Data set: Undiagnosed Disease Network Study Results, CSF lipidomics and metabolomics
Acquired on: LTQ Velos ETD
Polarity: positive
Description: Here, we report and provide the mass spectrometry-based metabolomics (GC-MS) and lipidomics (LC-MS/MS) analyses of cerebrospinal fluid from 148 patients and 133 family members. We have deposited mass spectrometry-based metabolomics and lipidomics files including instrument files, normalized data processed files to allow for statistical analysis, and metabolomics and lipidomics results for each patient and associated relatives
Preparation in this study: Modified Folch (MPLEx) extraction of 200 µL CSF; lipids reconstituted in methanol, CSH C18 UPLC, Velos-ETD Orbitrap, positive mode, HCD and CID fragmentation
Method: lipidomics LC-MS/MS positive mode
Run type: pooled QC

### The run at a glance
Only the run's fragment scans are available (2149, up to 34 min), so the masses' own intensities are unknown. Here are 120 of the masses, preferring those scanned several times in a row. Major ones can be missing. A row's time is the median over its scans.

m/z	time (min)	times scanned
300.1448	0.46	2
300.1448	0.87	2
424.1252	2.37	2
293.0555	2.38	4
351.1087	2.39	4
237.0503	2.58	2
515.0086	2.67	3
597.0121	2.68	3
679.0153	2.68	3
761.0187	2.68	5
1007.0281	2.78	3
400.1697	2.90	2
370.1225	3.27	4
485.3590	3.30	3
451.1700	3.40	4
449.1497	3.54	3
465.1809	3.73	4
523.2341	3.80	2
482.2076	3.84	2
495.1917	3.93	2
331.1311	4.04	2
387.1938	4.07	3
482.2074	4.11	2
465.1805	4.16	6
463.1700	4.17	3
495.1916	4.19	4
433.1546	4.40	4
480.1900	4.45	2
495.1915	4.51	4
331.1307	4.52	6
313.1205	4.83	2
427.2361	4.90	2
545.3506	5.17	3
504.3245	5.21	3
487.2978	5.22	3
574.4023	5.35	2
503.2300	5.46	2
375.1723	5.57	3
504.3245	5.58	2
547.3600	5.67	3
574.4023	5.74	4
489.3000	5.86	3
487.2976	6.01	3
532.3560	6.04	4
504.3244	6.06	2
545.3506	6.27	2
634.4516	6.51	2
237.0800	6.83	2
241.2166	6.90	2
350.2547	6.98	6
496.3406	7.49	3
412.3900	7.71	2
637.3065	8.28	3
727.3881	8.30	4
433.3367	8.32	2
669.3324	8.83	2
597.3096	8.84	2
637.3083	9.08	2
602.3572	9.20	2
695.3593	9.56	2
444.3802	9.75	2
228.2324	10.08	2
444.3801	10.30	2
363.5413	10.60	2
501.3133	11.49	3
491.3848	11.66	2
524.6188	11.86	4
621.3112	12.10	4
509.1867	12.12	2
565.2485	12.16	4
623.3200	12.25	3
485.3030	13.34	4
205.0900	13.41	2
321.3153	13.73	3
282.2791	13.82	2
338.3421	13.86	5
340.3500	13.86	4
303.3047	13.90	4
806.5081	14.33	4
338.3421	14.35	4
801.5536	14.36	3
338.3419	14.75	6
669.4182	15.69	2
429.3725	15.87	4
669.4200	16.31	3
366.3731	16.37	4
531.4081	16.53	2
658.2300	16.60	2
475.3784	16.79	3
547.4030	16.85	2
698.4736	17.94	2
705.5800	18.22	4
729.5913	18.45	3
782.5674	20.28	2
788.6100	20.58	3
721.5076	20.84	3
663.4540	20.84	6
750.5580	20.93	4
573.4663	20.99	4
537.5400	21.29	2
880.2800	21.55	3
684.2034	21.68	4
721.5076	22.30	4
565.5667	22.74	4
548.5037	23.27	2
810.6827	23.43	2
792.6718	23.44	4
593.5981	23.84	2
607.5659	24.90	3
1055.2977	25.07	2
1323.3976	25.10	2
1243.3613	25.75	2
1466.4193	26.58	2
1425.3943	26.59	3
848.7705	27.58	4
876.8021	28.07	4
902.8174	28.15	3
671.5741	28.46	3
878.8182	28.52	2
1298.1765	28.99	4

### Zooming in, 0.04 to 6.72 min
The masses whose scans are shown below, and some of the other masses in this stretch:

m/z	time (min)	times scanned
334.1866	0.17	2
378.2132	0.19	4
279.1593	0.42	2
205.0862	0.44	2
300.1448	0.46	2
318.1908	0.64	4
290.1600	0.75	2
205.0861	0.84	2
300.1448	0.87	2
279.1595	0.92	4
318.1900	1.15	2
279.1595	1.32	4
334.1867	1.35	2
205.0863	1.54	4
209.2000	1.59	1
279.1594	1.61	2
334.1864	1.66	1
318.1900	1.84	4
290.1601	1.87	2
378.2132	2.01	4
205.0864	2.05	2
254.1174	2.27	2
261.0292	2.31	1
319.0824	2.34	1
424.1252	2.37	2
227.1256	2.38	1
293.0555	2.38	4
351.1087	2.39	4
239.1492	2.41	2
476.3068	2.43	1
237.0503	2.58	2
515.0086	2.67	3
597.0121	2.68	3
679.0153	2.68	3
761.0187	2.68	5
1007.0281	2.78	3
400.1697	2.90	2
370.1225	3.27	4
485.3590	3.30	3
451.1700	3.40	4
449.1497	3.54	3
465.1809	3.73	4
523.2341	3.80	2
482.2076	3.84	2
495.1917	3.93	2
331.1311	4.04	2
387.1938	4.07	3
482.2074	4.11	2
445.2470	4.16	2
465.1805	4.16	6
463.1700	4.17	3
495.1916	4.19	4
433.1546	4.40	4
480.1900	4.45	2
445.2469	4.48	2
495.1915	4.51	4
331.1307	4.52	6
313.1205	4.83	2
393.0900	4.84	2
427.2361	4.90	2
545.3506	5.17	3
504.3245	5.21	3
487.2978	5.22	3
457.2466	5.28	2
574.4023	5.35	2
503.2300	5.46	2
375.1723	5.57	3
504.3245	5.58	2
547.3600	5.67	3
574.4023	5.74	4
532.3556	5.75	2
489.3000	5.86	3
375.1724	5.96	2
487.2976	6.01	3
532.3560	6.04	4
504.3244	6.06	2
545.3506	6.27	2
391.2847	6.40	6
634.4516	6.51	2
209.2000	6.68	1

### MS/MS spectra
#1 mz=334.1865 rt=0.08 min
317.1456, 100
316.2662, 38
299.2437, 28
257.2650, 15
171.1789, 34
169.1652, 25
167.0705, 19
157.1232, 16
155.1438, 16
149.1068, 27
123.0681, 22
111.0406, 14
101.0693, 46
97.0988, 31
By mass alone: 155.1438 C10H19O+.

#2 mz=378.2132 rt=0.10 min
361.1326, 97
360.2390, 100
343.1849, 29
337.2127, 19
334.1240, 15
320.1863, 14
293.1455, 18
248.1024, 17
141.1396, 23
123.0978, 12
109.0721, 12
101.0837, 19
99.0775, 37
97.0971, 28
Ion formula probably C17H32NO8+. A better scan would help confirm this. Much of the strong signal is not assigned to this ion.

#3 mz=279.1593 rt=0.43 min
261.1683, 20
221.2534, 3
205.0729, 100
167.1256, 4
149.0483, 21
The ion is C16H23O4+. A better scan would help confirm this. Much of the strong signal is not assigned to this ion.

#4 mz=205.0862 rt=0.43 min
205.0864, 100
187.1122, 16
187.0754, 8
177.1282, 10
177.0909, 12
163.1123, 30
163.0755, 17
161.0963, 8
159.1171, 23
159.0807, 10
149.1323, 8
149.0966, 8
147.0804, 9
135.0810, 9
Ion formula probably C12H13O3+. A better scan would help confirm this.

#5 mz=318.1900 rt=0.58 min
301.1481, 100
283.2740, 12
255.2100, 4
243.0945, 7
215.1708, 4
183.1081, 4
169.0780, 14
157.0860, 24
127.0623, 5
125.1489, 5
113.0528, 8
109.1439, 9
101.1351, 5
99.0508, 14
The ion is C15H28NO6+. A better scan would help confirm this. Much of the strong signal is not assigned to this ion.

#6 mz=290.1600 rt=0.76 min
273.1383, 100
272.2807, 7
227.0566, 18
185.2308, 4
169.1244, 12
The ion is C13H24NO6+. A better scan would help confirm this. Much of the strong signal is not assigned to this ion.

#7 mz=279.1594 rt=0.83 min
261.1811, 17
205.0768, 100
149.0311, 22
The ion is C16H23O4+. A better scan would help confirm this. Much of the strong signal is not assigned to this ion.

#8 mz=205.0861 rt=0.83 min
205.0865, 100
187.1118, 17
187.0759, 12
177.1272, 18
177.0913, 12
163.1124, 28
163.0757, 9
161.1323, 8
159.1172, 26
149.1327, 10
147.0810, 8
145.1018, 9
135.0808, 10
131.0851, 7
Ion formula probably C12H13O3+. A better scan would help confirm this.

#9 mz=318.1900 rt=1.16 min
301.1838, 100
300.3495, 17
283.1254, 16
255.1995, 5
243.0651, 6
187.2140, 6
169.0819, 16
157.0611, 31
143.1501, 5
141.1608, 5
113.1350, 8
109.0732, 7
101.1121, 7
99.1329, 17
The ion is C15H28NO6+. A better scan would help confirm this. Much of the strong signal is not assigned to this ion.

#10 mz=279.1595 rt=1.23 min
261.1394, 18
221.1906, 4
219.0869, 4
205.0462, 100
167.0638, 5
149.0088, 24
The ion is C16H23O4+. A better scan would help confirm this. Much of the strong signal is not assigned to this ion.

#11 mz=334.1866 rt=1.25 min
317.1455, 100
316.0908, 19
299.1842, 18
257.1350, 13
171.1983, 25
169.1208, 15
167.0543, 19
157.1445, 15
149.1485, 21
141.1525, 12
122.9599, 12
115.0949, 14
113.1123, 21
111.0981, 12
No annotation.

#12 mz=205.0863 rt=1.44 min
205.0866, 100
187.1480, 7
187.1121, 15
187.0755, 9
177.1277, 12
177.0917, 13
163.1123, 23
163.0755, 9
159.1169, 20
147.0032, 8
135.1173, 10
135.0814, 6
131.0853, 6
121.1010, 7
Ion formula probably C12H13O3+. A better scan would help confirm this.

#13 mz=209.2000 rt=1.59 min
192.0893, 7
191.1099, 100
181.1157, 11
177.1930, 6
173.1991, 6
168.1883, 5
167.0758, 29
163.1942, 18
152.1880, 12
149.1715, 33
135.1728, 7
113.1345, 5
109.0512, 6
Mass differences fit CH2O2 to 163.1942.

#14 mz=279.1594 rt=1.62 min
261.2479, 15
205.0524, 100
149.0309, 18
The ion is C16H23O4+. A better scan would help confirm this. Much of the strong signal is not assigned to this ion.

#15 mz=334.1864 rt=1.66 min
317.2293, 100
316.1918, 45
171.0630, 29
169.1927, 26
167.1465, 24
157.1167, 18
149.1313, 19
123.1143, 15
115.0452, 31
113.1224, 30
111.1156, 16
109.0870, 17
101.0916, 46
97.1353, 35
Ion formula probably C15H28NO7+. A better scan would help confirm this. Much of the strong signal is not assigned to this ion.

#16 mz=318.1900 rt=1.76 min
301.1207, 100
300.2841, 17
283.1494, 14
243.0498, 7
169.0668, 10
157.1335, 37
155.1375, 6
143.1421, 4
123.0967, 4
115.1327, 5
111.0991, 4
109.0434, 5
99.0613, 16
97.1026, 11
The ion is C15H28NO6+. A better scan would help confirm this. Much of the strong signal is not assigned to this ion.

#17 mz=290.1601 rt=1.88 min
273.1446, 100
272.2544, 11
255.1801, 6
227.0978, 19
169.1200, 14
The ion is C13H24NO6+. A better scan would help confirm this. Much of the strong signal is not assigned to this ion.

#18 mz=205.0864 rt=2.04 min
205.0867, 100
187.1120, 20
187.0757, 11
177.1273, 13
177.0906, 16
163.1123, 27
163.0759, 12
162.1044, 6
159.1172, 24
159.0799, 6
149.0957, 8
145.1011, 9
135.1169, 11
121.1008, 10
Ion formula probably C12H13O3+. A better scan would help confirm this.

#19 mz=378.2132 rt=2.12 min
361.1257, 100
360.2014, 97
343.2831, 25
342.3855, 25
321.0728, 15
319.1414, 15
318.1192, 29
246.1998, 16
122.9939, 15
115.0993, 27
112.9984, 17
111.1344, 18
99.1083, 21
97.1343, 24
Ion formula probably C17H32NO8+. A better scan would help confirm this.

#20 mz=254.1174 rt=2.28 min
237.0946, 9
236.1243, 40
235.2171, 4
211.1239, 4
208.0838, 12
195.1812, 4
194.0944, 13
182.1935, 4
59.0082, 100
Ion formula probably C16H16NO2+. A better scan would help confirm this. Much of the strong signal is not assigned to this ion.

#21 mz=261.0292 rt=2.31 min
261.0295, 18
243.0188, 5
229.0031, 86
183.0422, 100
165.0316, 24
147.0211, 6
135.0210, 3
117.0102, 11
Reads as metal adduct ion. Confidence 0.72.

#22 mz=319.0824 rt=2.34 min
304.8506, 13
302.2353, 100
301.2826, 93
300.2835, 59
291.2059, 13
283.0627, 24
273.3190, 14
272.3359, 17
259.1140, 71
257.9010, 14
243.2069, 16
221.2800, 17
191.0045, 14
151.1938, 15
Mass differences fit 2 H2O to 283.0627.

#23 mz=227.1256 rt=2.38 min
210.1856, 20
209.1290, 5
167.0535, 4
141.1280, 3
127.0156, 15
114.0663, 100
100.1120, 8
Possibly a dimer of the ion at 114.0663. By mass alone: 114.0663 C4H8N3O+. Tentative formulas, best first: C8H15N6O2+, score 0.11.

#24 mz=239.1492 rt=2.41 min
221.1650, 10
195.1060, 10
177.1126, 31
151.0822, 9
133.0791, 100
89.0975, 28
The ion is C10H23O6+. A better scan would help confirm this. Much of the strong signal is not assigned to this ion.

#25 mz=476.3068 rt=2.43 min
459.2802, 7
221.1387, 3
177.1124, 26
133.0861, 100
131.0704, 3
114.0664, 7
[M+NH4]+ of C20H42O11, probably decaethylene glycol, OCCOCCOCCOCCOCCOCCOCCOCCOCCOCCO. Confidence 0.86.
Chance of each structure for C20H42O11 [M+NH4]+: 0.86 decaethylene glycol, OCCOCCOCCOCCOCCOCCOCCOCCOCCOCCO | 0.14 other
Peak formulas, by exact mass: 133.0861: C6H13O3+ (piece *CCOCCOCCO) | 177.1124: C8H17O4+ (piece *CCOCCOCCOCCO) | 459.2802: C20H43O11+

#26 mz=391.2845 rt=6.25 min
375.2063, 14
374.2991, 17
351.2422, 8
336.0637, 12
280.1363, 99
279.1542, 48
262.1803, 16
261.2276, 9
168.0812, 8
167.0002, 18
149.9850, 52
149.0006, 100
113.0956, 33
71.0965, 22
Ion formula probably C24H39O4+. Much of the strong signal is not assigned to this ion.

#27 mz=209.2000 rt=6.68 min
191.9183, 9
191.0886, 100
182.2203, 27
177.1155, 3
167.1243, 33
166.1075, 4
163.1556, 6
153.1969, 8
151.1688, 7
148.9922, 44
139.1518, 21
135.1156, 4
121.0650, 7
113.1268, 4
Unassigned.

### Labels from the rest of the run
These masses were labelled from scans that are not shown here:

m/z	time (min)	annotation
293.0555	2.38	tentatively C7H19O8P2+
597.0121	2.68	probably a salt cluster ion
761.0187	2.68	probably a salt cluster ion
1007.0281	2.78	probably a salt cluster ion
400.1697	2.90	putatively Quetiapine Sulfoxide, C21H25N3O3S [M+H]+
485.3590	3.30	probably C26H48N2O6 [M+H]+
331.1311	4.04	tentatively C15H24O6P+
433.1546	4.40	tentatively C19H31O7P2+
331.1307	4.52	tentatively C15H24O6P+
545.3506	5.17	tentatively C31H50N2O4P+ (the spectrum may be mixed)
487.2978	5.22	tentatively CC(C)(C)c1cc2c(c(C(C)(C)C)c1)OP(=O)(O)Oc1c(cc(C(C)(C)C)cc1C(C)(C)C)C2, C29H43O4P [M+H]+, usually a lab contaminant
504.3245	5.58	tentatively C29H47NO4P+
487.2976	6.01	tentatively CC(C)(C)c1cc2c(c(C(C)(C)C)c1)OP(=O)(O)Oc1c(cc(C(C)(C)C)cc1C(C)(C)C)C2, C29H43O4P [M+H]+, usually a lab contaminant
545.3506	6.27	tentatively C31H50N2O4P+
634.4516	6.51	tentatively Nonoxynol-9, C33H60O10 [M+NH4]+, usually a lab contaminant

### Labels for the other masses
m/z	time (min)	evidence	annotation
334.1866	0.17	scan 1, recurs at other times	unknown (perhaps background, or a peak's tail)
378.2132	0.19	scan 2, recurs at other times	tentatively C17H32NO8+ (the spectrum may be mixed) (perhaps background, or a peak's tail)
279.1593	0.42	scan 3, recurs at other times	probably C16H23O4+ (the spectrum may be mixed) (perhaps background, or a peak's tail)
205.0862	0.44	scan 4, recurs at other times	tentatively C12H13O3+ (perhaps background, or a peak's tail)
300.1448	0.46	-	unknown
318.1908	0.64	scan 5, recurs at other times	probably C15H28NO6+ (the spectrum may be mixed) (perhaps background, or a peak's tail)
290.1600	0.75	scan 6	probably C13H24NO6+ (the spectrum may be mixed)
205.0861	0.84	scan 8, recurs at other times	tentatively C12H13O3+ (perhaps background, or a peak's tail)
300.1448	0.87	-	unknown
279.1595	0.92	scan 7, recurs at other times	probably C16H23O4+ (the spectrum may be mixed) (perhaps background, or a peak's tail)
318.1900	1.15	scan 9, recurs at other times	probably C15H28NO6+ (the spectrum may be mixed) (perhaps background, or a peak's tail)
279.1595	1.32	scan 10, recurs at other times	probably C16H23O4+ (the spectrum may be mixed) (perhaps background, or a peak's tail)
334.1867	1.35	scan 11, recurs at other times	unknown (perhaps background, or a peak's tail)
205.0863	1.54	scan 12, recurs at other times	tentatively C12H13O3+ (perhaps background, or a peak's tail)
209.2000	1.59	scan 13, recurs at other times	unknown (perhaps background, or a peak's tail)
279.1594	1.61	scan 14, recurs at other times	probably C16H23O4+ (the spectrum may be mixed) (perhaps background, or a peak's tail)
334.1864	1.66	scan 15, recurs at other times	tentatively C15H28NO7+ (the spectrum may be mixed) (perhaps background, or a peak's tail)
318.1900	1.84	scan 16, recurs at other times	probably C15H28NO6+ (the spectrum may be mixed) (perhaps background, or a peak's tail)
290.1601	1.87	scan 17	probably C13H24NO6+ (the spectrum may be mixed)
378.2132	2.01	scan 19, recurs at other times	tentatively C17H32NO8+ (perhaps background, or a peak's tail)
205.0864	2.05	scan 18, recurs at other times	tentatively C12H13O3+ (perhaps background, or a peak's tail)
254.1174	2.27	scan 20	tentatively C16H16NO2+ (the spectrum may be mixed)
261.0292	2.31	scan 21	probably a metal adduct ion
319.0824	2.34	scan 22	unknown
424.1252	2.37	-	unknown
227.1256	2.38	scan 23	unknown
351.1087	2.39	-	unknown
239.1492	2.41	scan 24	probably C10H23O6+ (the spectrum may be mixed)
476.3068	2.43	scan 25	likely decaethylene glycol, C20H42O11 [M+NH4]+, usually a lab contaminant
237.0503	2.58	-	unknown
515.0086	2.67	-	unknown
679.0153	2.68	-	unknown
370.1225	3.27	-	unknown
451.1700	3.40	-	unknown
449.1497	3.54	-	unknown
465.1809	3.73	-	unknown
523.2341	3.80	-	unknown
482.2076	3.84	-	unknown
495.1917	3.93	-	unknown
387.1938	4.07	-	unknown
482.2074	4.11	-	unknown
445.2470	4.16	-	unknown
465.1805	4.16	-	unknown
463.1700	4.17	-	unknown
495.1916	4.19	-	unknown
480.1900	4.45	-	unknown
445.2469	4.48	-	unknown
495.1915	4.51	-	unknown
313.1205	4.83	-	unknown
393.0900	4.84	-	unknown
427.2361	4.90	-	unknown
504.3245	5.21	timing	probably [M+NH4]+ of the molecule that gives 487.2978 (C29H43O4P), usually a lab contaminant
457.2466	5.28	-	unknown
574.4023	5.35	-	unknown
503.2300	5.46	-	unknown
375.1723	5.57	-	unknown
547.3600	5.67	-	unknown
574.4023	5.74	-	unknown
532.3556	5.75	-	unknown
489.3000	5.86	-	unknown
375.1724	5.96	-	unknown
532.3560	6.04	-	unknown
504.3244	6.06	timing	probably [M+NH4]+ of the molecule that gives 487.2976 (C29H43O4P), usually a lab contaminant
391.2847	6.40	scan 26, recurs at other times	tentatively C24H39O4+ (the spectrum may be mixed) (perhaps background, or a peak's tail)
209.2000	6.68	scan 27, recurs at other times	unknown (perhaps background, or a peak's tail)

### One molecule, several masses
- At 5.22 min, 2 masses probably come from one molecule, tentatively CC(C)(C)c1cc2c(c(C(C)(C)C)c1)OP(=O)(O)Oc1c(cc(C(C)(C)C)cc1C(C)(C)C)C2 (C29H43O4P), usually a lab contaminant: 487.2978 [M+H]+ and 504.3245 [M+NH4]+.
- At 6.01 min, 2 masses probably come from one molecule, tentatively CC(C)(C)c1cc2c(c(C(C)(C)C)c1)OP(=O)(O)Oc1c(cc(C(C)(C)C)cc1C(C)(C)C)C2 (C29H43O4P), usually a lab contaminant: 487.2976 [M+H]+ and 504.3244 [M+NH4]+.